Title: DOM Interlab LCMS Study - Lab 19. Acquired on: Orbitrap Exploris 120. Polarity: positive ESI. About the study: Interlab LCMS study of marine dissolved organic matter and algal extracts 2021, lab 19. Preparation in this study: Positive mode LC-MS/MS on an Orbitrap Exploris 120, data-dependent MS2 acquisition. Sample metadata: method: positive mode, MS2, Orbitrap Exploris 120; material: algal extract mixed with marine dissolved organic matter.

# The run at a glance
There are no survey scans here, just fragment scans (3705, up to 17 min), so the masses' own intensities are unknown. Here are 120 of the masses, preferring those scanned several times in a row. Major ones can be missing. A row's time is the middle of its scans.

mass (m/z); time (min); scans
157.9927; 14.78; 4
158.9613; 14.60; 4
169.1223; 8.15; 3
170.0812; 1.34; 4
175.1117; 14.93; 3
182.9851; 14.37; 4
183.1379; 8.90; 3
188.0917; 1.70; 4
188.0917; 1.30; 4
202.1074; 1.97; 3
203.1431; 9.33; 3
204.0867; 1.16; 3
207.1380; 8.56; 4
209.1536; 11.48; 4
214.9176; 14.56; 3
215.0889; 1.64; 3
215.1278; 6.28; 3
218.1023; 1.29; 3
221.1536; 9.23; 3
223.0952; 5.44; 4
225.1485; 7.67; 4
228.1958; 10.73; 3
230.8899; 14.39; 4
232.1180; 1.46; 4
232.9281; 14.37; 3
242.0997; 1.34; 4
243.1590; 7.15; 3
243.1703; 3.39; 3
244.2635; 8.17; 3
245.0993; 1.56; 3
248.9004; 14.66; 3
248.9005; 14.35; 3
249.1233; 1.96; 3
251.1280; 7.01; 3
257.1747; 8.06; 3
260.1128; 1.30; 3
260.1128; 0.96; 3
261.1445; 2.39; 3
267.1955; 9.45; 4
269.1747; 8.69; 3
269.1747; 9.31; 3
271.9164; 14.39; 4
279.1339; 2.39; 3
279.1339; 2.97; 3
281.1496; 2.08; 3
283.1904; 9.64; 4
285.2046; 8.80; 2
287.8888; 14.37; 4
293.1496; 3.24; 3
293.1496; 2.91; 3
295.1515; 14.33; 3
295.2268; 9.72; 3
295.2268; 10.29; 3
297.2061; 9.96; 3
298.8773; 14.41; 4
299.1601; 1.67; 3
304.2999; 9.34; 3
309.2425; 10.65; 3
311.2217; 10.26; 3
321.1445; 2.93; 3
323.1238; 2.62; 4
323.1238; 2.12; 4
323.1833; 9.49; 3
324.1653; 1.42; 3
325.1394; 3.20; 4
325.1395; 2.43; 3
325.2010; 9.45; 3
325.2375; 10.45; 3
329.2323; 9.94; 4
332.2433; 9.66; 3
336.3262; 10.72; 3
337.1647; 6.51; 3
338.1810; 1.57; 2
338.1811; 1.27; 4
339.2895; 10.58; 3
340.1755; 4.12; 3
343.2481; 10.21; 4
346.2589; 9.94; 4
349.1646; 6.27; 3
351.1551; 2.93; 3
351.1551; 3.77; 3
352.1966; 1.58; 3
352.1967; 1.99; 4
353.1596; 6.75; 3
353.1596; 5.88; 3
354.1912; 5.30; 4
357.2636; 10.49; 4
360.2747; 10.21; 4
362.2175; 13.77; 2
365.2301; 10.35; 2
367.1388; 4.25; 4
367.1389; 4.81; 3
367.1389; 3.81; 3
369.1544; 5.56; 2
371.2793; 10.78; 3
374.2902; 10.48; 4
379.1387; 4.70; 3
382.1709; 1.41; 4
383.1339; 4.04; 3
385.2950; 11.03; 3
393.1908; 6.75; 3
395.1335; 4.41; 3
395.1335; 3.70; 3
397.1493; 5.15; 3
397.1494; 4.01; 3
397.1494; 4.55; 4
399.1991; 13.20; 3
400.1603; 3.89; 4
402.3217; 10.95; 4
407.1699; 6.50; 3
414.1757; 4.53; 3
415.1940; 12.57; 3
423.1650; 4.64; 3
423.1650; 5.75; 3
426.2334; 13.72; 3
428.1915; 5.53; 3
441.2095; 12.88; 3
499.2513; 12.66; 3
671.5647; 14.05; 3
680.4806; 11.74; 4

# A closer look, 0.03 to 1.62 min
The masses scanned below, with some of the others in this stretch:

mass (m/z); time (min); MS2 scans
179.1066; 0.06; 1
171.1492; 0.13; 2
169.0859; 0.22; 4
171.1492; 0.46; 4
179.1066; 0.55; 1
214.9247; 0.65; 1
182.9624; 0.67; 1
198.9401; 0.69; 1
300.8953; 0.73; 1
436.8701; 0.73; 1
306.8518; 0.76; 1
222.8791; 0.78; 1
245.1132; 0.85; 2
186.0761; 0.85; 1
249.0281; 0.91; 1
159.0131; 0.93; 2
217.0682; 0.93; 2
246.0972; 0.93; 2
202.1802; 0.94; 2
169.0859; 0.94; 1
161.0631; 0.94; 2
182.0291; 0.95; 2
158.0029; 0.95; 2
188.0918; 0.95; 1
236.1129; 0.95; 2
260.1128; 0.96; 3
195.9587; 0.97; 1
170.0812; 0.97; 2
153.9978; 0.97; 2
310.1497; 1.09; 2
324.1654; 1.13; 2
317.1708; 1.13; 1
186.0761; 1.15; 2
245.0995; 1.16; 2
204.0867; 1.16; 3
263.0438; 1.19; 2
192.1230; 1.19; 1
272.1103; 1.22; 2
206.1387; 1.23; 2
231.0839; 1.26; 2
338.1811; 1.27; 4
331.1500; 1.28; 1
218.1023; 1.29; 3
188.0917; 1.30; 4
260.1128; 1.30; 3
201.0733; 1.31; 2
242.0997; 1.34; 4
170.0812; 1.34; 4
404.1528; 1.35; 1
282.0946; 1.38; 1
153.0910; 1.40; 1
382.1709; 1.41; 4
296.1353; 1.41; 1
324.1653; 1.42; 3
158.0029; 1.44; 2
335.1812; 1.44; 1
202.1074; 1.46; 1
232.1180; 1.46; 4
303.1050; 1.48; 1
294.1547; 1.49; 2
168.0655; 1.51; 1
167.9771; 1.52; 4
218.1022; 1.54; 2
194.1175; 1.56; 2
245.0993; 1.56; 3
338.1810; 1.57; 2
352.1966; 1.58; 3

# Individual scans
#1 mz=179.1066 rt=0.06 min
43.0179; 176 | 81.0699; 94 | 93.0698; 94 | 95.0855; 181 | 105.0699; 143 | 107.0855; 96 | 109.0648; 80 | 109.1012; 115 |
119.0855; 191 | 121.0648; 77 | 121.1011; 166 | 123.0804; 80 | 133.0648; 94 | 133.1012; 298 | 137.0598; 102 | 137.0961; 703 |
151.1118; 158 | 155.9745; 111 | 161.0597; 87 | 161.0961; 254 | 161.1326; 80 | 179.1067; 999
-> Likely formula C11H14O2 ([M+H]+, ion C11H15O2+). Likely class: Organooxygen compounds.
Structure candidates for C11H14O2 [M+H]+, most likely first: 3-acetyl-2,4,4-trimethylcyclohexa-2,5-dien-1-one, CC(=O)C1=C(C)C(=O)C=CC1(C)C (0.16); 2,6-dimethyl-6-(2-oxopropyl)cyclohexa-2,4-dien-1-one, CC(=O)CC1(C)C=CC=C(C)C1=O (0.10); 5-acetyl-4,6,6-trimethylcyclohexa-2,4-dien-1-one, CC(=O)C1=C(C)C=CC(=O)C1(C)C (0.07); not listed (0.67)
Peak assignments: 43.0179 = C2H3O+; 81.0699 = C6H9+ (C5H6O2 lost); 93.0698 = C7H9+ (C4H6O2 lost); 95.0855 = C7H11+ (C4H4O2 lost); 105.0699 = C8H9+ (C3H6O2 lost); 107.0855 = C8H11+ (C3H4O2 lost); 109.0648 = C7H9O+ (C4H6O lost); 109.1012 = C8H13+ (C3H2O2 lost); 119.0855 = C9H11+ (C2H4O2 lost); 121.0648 = C8H9O+ (C3H6O lost); 133.0648 = C9H9O+ (C2H6O lost); 133.1012 = C10H13+ (CH2O2 lost); 137.0598 = C8H9O2+ (C3H6 lost); 137.0961 = C9H13O+ (C2H2O lost); 151.1118 = C10H15O+ (CO lost); 161.0961 = C11H13O+ (H2O lost); 179.1067 = precursor

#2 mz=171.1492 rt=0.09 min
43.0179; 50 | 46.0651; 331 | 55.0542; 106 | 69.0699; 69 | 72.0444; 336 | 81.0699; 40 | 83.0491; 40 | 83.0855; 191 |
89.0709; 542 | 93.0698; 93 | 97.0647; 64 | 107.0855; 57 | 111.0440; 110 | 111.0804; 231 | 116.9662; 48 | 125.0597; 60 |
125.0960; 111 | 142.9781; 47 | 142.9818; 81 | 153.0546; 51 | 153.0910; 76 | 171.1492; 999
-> Likely formula C9H18N2O ([M+H]+, ion C9H19N2O+).
Structure candidates for C9H18N2O [M+H]+, most likely first: 3-Cyclohexyl-1,1-dimethylurea, CN(C)C(=O)NC1CCCCC1 (0.35); not listed (0.65)
Peak assignments: 43.0179 = C2H3O+; 46.0651 = C2H8N+; 55.0542 = C4H7+; 69.0699 = C5H9+; 72.0444 = C3H6NO+ (C6H13N lost); 81.0699 = C6H9+ (C3H10N2O lost); 83.0491 = C5H7O+ (C4H12N2 lost); 83.0855 = C6H11+ (C3H8N2O lost); 89.0709 = C3H9N2O+ (C6H10 lost); 93.0698 = C7H9+; 97.0647 = C6H9O+ (C3H10N2 lost); 107.0855 = C8H11+; 111.0804 = C7H11O+ (C2H8N2 lost); 125.0960 = C8H13O+ (CH6N2 lost); 171.1492 = precursor

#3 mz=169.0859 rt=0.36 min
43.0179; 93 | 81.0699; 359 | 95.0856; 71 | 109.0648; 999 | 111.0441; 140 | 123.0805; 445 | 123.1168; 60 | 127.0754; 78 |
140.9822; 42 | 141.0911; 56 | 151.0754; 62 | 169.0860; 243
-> Likely formula C9H12O3 ([M+H]+, ion C9H13O3+).
Structure candidates for C9H12O3 [M+H]+, most likely first: 3-methyl-2-(3-oxobutyl)-2H-furan-5-one, CC(=O)CCC1OC(=O)C=C1C (0.27); 3,5-dimethyl-5-(2-oxopropyl)furan-2-one, CC(=O)CC1(C)C=C(C)C(=O)O1 (0.14); CC(=O)CCC1=C(C)COC1=O (in silico) (0.05); not listed (0.54)
Peak assignments: 43.0179 = C2H3O+; 81.0699 = C6H9+ (C3H4O3 lost); 95.0856 = C7H11+ (C2H2O3 lost); 109.0648 = C7H9O+ (C2H4O2 lost); 111.0441 = C6H7O2+ (C3H6O lost); 127.0754 = C7H11O2+ (C2H2O lost); 141.0911 = C8H13O2+ (CO lost); 151.0754 = C9H11O2+ (H2O lost); 169.0860 = precursor

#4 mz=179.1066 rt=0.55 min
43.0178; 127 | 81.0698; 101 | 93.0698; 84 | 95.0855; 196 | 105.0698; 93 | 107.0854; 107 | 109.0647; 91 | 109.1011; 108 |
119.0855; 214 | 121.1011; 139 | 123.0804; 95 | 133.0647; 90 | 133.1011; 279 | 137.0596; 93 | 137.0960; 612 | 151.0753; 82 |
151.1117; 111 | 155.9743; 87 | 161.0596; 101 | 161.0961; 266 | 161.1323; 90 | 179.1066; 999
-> Likely formula C11H14O2 ([M+H]+, ion C11H15O2+). Likely class: Organooxygen compounds.
Structure candidates for C11H14O2 [M+H]+, most likely first: 3-acetyl-2,4,4-trimethylcyclohexa-2,5-dien-1-one, CC(=O)C1=C(C)C(=O)C=CC1(C)C (0.16); 2,6-dimethyl-6-(2-oxopropyl)cyclohexa-2,4-dien-1-one, CC(=O)CC1(C)C=CC=C(C)C1=O (0.10); 5-acetyl-4,6,6-trimethylcyclohexa-2,4-dien-1-one, CC(=O)C1=C(C)C=CC(=O)C1(C)C (0.07); not listed (0.67)
Peak assignments: 43.0178 = C2H3O+; 81.0698 = C6H9+ (C5H6O2 lost); 93.0698 = C7H9+ (C4H6O2 lost); 95.0855 = C7H11+ (C4H4O2 lost); 105.0698 = C8H9+ (C3H6O2 lost); 107.0854 = C8H11+ (C3H4O2 lost); 109.0647 = C7H9O+ (C4H6O lost); 109.1011 = C8H13+ (C3H2O2 lost); 119.0855 = C9H11+ (C2H4O2 lost); 133.0647 = C9H9O+ (C2H6O lost); 133.1011 = C10H13+ (CH2O2 lost); 137.0596 = C8H9O2+ (C3H6 lost); 137.0960 = C9H13O+ (C2H2O lost); 151.0753 = C9H11O2+ (C2H4 lost); 151.1117 = C10H15O+ (CO lost); 161.0961 = C11H13O+ (H2O lost); 179.1066 = precursor

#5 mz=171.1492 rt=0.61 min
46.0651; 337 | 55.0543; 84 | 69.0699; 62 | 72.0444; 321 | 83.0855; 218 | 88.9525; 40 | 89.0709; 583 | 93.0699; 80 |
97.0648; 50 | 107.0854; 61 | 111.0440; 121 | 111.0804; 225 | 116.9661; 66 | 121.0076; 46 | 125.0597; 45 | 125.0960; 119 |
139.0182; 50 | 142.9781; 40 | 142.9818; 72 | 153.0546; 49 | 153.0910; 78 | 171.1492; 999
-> Likely formula C9H18N2O ([M+H]+, ion C9H19N2O+).
Structure candidates for C9H18N2O [M+H]+, most likely first: 3-Cyclohexyl-1,1-dimethylurea, CN(C)C(=O)NC1CCCCC1 (0.36); not listed (0.64)
Peak assignments: 46.0651 = C2H8N+; 55.0543 = C4H7+; 69.0699 = C5H9+; 72.0444 = C3H6NO+ (C6H13N lost); 83.0855 = C6H11+ (C3H8N2O lost); 89.0709 = C3H9N2O+ (C6H10 lost); 93.0699 = C7H9+; 97.0648 = C6H9O+ (C3H10N2 lost); 107.0854 = C8H11+; 111.0804 = C7H11O+ (C2H8N2 lost); 125.0960 = C8H13O+ (CH6N2 lost); 171.1492 = precursor

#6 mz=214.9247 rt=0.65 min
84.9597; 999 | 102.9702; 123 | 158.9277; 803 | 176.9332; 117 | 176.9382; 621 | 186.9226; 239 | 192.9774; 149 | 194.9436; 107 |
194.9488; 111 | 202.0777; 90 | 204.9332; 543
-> Reads as inorganic or metal-containing ion.

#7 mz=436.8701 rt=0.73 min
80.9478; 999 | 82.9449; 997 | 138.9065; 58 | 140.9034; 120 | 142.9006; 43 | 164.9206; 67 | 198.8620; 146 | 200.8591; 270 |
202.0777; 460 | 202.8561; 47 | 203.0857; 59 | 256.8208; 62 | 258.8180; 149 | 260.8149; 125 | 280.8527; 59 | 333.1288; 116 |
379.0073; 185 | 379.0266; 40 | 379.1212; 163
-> Reads as inorganic or metal-containing ion.

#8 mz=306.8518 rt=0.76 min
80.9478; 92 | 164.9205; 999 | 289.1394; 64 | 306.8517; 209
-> Reads as inorganic or metal-containing ion.

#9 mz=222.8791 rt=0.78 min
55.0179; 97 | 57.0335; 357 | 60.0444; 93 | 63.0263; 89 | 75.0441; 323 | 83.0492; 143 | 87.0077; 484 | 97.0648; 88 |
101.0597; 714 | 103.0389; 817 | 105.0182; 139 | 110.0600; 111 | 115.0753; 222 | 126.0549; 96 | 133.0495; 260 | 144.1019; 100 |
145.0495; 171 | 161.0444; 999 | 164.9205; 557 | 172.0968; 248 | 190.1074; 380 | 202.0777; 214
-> Unknown.

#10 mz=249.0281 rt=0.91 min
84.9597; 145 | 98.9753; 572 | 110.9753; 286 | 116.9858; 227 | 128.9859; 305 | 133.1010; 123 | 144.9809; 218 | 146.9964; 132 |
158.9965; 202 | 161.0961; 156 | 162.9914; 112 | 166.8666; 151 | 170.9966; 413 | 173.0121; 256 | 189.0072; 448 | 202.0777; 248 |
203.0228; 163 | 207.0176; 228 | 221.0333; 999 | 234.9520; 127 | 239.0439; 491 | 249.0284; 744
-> Reads as calcium adduct ion (CaC7H13O7+).

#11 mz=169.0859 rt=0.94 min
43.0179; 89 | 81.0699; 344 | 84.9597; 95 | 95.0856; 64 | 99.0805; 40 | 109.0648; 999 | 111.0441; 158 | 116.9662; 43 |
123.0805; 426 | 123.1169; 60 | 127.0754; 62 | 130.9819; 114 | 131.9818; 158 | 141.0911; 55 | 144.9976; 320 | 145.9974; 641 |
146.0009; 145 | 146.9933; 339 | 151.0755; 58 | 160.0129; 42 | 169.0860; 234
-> Ion formula C9H13O3+; adduct and structure open.
Peak assignments: 43.0179 = C2H3O+; 81.0699 = C6H9+ (C3H4O3 lost); 95.0856 = C7H11+ (C2H2O3 lost); 99.0805 = C6H11O+ (C3H2O2 lost); 109.0648 = C7H9O+ (C2H4O2 lost); 111.0441 = C6H7O2+ (C3H6O lost); 127.0754 = C7H11O2+ (C2H2O lost); 141.0911 = C8H13O2+ (CO lost); 151.0755 = C9H11O2+ (H2O lost); 169.0860 = precursor

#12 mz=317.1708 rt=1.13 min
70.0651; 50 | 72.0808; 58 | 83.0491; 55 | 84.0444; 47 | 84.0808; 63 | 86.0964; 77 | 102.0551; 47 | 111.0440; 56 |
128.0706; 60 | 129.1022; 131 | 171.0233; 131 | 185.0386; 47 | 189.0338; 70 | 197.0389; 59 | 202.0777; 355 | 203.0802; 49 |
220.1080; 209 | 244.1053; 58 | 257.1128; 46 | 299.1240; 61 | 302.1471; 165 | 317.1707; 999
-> Fragments with one fitting formula: 129.1022 C6H13N2O+, 128.0706 C6H10NO2+, 111.0440 C6H7O2+, 102.0551 C4H8NO2+, 86.0964 C5H12N+, 84.0808 C5H10N+, 84.0444 C4H6NO+, 83.0491 C5H7O+, 72.0808 C4H10N+, 70.0651 C4H8N+.

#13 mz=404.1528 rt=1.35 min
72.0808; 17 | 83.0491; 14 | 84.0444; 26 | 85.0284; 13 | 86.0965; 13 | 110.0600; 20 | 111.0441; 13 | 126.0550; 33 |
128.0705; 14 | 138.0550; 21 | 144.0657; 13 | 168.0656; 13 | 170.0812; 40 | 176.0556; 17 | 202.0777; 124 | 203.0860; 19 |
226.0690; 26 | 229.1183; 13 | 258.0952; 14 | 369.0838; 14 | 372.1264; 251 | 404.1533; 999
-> Tentative composition C15H27NNaO10+.
Peak assignments: 72.0808 = C4H10N+; 83.0491 = C5H7O+; 84.0444 = C4H6NO+; 85.0284 = C4H5O2+; 86.0965 = C5H12N+; 110.0600 = C6H8NO+; 111.0441 = C6H7O2+; 126.0550 = C6H8NO2+; 128.0705 = C6H10NO2+; 138.0550 = C7H8NO2+; 144.0657 = C6H10NO3+; 168.0656 = C8H10NO3+; 170.0812 = C8H12NO3+; 176.0556 = C6H10NO5+; 226.0690 = C8H13NNaO5+; 258.0952 = C9H17NNaO6+; 372.1264 = C14H23NNaO9+ (CH4O lost); 404.1533 = precursor

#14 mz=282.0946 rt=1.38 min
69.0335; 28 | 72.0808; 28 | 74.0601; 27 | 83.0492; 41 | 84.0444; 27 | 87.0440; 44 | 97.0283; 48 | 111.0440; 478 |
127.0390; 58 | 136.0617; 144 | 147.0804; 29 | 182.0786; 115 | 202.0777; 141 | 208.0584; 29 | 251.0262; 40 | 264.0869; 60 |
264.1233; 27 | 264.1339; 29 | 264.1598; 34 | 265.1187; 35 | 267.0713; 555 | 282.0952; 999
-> Likely formula C11H17NO6 ([M+Na]+, ion C11H17NNaO6+). Likely class: Carboxylic acids and derivatives. Another ion of the same compound would help confirm this.
Peak assignments: 69.0335 = C4H5O+; 72.0808 = C4H10N+; 74.0601 = C3H8NO+; 83.0492 = C5H7O+; 84.0444 = C4H6NO+; 87.0440 = C4H7O2+; 97.0283 = C5H5O2+; 111.0440 = C6H7O2+; 127.0390 = C6H7O3+; 147.0804 = C10H11O+; 182.0786 = C7H13NNaO3+; 208.0584 = C8H11NNaO4+ (C3H6O2 lost); 267.0713 = C10H14NNaO6+•; 282.0952 = precursor

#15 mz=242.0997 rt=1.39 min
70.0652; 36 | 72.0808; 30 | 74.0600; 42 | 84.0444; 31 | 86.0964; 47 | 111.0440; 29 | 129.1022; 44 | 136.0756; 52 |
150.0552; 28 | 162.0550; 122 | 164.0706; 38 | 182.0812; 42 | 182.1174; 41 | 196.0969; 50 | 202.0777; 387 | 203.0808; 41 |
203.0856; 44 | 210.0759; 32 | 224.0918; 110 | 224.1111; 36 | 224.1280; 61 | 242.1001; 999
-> Tentative composition C9H17NNaO5+. Another ion of the same compound would help confirm this.

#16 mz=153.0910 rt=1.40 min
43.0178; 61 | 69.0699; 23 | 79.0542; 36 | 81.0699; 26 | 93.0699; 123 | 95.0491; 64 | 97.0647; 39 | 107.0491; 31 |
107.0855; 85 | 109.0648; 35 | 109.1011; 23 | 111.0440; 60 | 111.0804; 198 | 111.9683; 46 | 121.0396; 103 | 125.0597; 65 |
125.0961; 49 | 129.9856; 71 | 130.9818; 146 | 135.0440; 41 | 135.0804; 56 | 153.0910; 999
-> Ion formula C9H13O2+; adduct and structure open.
Peak assignments: 43.0178 = C2H3O+; 69.0699 = C5H9+ (C4H4O2 lost); 79.0542 = C6H7+ (C3H6O2 lost); 81.0699 = C6H9+ (C3H4O2 lost); 93.0699 = C7H9+ (C2H4O2 lost); 95.0491 = C6H7O+ (C3H6O lost); 97.0647 = C6H9O+ (C3H4O lost); 107.0491 = C7H7O+ (C2H6O lost); 107.0855 = C8H11+ (CH2O2 lost); 109.0648 = C7H9O+ (C2H4O lost); 109.1011 = C8H13+ (CO2 lost); 111.0440 = C6H7O2+ (C3H6 lost); 111.0804 = C7H11O+ (C2H2O lost); 125.0597 = C7H9O2+ (C2H4 lost); 125.0961 = C8H13O+ (CO lost); 135.0804 = C9H11O+ (H2O lost); 153.0910 = precursor

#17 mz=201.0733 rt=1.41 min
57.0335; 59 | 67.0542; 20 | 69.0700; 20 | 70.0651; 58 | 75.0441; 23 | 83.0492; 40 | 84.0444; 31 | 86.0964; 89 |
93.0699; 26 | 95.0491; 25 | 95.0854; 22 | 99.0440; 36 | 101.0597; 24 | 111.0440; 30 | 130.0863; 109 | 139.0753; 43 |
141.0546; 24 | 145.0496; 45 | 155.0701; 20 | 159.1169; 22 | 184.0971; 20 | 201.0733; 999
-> Fragments with one fitting formula: 145.0496 C6H9O4+, 101.0597 C5H9O2+, 84.0444 C4H6NO+, 75.0441 C3H7O2+, 70.0651 C4H8N+, 69.0700 C5H9+, 57.0335 C3H5O+.

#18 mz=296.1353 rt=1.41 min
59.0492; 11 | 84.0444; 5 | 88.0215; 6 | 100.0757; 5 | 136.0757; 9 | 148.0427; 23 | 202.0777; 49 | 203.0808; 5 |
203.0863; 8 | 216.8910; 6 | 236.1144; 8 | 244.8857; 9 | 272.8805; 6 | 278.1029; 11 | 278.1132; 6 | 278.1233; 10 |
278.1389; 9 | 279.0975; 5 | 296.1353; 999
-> Losses from the precursor: C2H4O2 to 236.1144. Fragments with one fitting formula: 136.0757 C8H10NO+, 100.0757 C5H10NO+, 84.0444 C4H6NO+, 59.0492 C3H7O+.

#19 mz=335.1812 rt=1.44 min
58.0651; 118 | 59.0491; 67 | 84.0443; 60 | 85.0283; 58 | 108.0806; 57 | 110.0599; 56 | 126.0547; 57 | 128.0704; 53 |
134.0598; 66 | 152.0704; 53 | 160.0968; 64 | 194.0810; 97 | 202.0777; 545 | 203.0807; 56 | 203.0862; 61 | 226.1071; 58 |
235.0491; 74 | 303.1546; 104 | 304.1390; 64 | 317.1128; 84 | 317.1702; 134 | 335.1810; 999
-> Ion formula C14H27N2O7+; adduct and structure open. Another ion of the same compound would help confirm this.
Peak assignments: 58.0651 = C3H8N+; 59.0491 = C3H7O+; 84.0443 = C4H6NO+; 85.0283 = C4H5O2+; 108.0806 = C7H10N+; 110.0599 = C6H8NO+; 126.0547 = C6H8NO2+; 128.0704 = C6H10NO2+; 134.0598 = C8H8NO+; 152.0704 = C8H10NO2+; 160.0968 = C7H14NO3+; 226.1071 = C11H16NO4+; 303.1546 = C13H23N2O6+ (CH4O lost); 304.1390 = C13H22NO7+ (CH5N lost); 317.1702 = C14H25N2O6+ (H2O lost); 335.1810 = precursor

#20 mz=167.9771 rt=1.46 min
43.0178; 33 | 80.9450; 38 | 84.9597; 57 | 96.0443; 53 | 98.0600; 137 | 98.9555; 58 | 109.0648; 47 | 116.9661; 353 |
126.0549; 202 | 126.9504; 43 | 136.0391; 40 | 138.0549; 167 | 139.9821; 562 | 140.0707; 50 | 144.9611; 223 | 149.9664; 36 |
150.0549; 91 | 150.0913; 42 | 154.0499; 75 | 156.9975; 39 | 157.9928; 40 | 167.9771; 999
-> Reads as inorganic or metal-containing ion. This scan alone may not settle the call.

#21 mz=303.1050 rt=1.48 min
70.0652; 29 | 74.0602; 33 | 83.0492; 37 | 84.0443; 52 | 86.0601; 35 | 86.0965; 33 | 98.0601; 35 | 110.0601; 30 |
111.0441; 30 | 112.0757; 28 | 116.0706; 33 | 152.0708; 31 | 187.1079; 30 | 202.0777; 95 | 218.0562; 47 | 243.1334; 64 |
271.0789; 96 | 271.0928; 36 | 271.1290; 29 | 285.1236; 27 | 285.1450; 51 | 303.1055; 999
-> Losses from the precursor: CH4O to 271.0789. Fragments with one fitting formula: 152.0708 C8H10NO2+, 116.0706 C5H10NO2+, 112.0757 C6H10NO+, 111.0441 C6H7O2+, 110.0601 C6H8NO+, 98.0601 C5H8NO+, 86.0965 C5H12N+, 86.0601 C4H8NO+, 84.0443 C4H6NO+, 83.0492 C5H7O+, 74.0602 C3H8NO+, 70.0652 C4H8N+.

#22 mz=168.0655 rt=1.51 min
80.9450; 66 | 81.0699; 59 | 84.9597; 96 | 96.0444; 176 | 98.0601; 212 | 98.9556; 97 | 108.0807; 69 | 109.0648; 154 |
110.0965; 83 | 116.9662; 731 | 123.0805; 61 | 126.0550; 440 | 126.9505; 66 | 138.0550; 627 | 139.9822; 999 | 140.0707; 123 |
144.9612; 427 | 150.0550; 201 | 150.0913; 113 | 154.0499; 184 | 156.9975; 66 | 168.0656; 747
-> Ion formula C8H10NO3+; adduct and structure open. May be an in-source fragment.

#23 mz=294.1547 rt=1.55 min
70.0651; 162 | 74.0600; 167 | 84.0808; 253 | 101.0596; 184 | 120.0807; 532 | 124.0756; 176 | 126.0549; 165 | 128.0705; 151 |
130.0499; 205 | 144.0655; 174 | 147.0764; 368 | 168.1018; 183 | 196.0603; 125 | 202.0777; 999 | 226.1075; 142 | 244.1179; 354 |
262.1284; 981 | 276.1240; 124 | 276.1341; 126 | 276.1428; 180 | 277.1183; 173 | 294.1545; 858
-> Likely formula C12H23NO7 ([M+H]+, ion C12H24NO7+).
Peak assignments: 70.0651 = C4H8N+; 74.0600 = C3H8NO+; 84.0808 = C5H10N+; 101.0596 = C5H9O2+; 120.0807 = C8H10N+; 124.0756 = C7H10NO+; 126.0549 = C6H8NO2+; 128.0705 = C6H10NO2+; 130.0499 = C5H8NO3+; 144.0655 = C6H10NO3+; 168.1018 = C9H14NO2+; 196.0603 = C9H10NO4+; 226.1075 = C11H16NO4+; 244.1179 = C11H18NO5+; 262.1284 = C11H20NO6+ (CH4O lost); 294.1545 = precursor

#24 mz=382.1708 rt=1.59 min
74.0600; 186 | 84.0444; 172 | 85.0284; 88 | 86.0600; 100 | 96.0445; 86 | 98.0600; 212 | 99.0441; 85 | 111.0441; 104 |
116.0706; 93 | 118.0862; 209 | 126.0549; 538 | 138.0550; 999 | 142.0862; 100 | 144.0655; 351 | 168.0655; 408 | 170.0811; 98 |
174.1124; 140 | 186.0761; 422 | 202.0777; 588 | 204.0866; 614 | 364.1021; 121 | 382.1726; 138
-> [M+H]+ of C15H27NO10; a weak lead is alpha-Fucp-(1->3)-GlcpNAcOMe, COC1OC(CO)C(O)C(OC2OC(C)C(O)C(O)C2O)C1NC(C)=O or something close to it. Likely class: Organooxygen compounds.
Peak assignments: 74.0600 = C3H8NO+; 84.0444 = C4H6NO+; 85.0284 = C4H5O2+; 86.0600 = C4H8NO+; 96.0445 = C5H6NO+; 98.0600 = C5H8NO+; 99.0441 = C5H7O2+; 111.0441 = C6H7O2+; 116.0706 = C5H10NO2+; 118.0862 = C5H12NO2+; 126.0549 = C6H8NO2+; 138.0550 = C7H8NO2+; 142.0862 = C7H12NO2+; 144.0655 = C6H10NO3+; 168.0655 = C8H10NO3+; 170.0811 = C8H12NO3+; 174.1124 = C8H16NO3+; 186.0761 = C8H12NO4+; 204.0866 = C8H14NO5+; 382.1726 = precursor

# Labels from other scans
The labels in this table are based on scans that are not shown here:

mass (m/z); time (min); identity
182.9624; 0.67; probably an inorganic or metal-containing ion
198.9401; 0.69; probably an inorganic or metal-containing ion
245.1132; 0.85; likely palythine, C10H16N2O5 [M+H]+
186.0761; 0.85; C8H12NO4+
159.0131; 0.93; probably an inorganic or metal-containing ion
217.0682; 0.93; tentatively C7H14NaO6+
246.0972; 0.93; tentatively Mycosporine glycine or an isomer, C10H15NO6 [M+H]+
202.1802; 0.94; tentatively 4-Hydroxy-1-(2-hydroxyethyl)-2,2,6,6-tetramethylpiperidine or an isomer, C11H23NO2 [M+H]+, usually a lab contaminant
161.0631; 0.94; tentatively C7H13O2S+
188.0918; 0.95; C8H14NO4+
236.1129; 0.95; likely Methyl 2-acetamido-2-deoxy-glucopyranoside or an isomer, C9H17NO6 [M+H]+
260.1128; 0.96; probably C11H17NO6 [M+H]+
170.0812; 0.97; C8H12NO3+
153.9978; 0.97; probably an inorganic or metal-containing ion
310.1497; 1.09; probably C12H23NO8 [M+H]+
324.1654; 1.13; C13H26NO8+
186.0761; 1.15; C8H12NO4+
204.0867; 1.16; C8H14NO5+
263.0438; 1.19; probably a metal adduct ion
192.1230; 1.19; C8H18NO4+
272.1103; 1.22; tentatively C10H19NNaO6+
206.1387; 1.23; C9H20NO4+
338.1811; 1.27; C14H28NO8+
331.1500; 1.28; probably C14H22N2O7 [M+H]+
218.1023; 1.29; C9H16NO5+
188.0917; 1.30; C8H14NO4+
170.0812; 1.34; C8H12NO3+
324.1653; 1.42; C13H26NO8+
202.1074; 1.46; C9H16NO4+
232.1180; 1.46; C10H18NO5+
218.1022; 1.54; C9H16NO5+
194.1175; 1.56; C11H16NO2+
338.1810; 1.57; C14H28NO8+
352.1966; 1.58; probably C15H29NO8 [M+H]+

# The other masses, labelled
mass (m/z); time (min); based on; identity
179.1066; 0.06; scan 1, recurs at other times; probably C11H14O2 [M+H]+ (perhaps background, or a peak's tail)
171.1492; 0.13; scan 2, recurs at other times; probably C9H18N2O [M+H]+ (perhaps background, or a peak's tail)
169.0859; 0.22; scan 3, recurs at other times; probably C9H12O3 [M+H]+ (perhaps background, or a peak's tail)
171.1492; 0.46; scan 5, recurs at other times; probably C9H18N2O [M+H]+ (perhaps background, or a peak's tail)
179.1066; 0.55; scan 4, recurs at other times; probably C11H14O2 [M+H]+ (perhaps background, or a peak's tail)
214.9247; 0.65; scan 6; probably an inorganic or metal-containing ion
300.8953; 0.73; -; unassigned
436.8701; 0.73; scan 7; probably an inorganic or metal-containing ion
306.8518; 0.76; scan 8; probably an inorganic or metal-containing ion
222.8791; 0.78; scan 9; unassigned
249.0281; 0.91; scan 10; probably a calcium adduct ion
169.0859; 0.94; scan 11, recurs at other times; C9H13O3+ (perhaps background, or a peak's tail)
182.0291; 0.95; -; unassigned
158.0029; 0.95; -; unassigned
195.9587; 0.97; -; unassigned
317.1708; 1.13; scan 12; unassigned
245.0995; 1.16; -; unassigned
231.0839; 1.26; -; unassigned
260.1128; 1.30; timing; probably [M+H]+ of the molecule that gives 282.0946 (C11H17NO6)
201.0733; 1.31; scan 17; unassigned
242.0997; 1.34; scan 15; tentatively C9H17NNaO5+
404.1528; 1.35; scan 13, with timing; probably [M+Na]+ of the molecule that gives 382.1709 (tentatively alpha-Fucp-(1->3)-GlcpNAcOMe or an isomer)
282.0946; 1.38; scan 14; probably C11H17NO6 [M+Na]+
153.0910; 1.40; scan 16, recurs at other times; C9H13O2+ (perhaps background, or a peak's tail)
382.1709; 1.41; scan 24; tentatively alpha-Fucp-(1->3)-GlcpNAcOMe or an isomer, C15H27NO10 [M+H]+
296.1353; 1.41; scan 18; unassigned
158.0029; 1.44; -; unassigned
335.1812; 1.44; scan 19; probably C14H27N2O7+
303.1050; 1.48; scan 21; unassigned
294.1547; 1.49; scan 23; probably C12H23NO7 [M+H]+
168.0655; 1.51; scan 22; probably C8H10NO3+
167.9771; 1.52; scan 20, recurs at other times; probably an inorganic or metal-containing ion (perhaps background, or a peak's tail)
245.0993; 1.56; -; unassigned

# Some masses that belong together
- At 1.38 min, 2 masses probably come from one molecule, C11H17NO6: 282.0946 [M+Na]+ and 260.1128 [M+H]+.
- At 1.41 min, 2 masses probably come from one molecule, tentatively alpha-Fucp-(1->3)-GlcpNAcOMe or an isomer (C15H27NO10): 382.1709 [M+H]+ and 404.1528 [M+Na]+.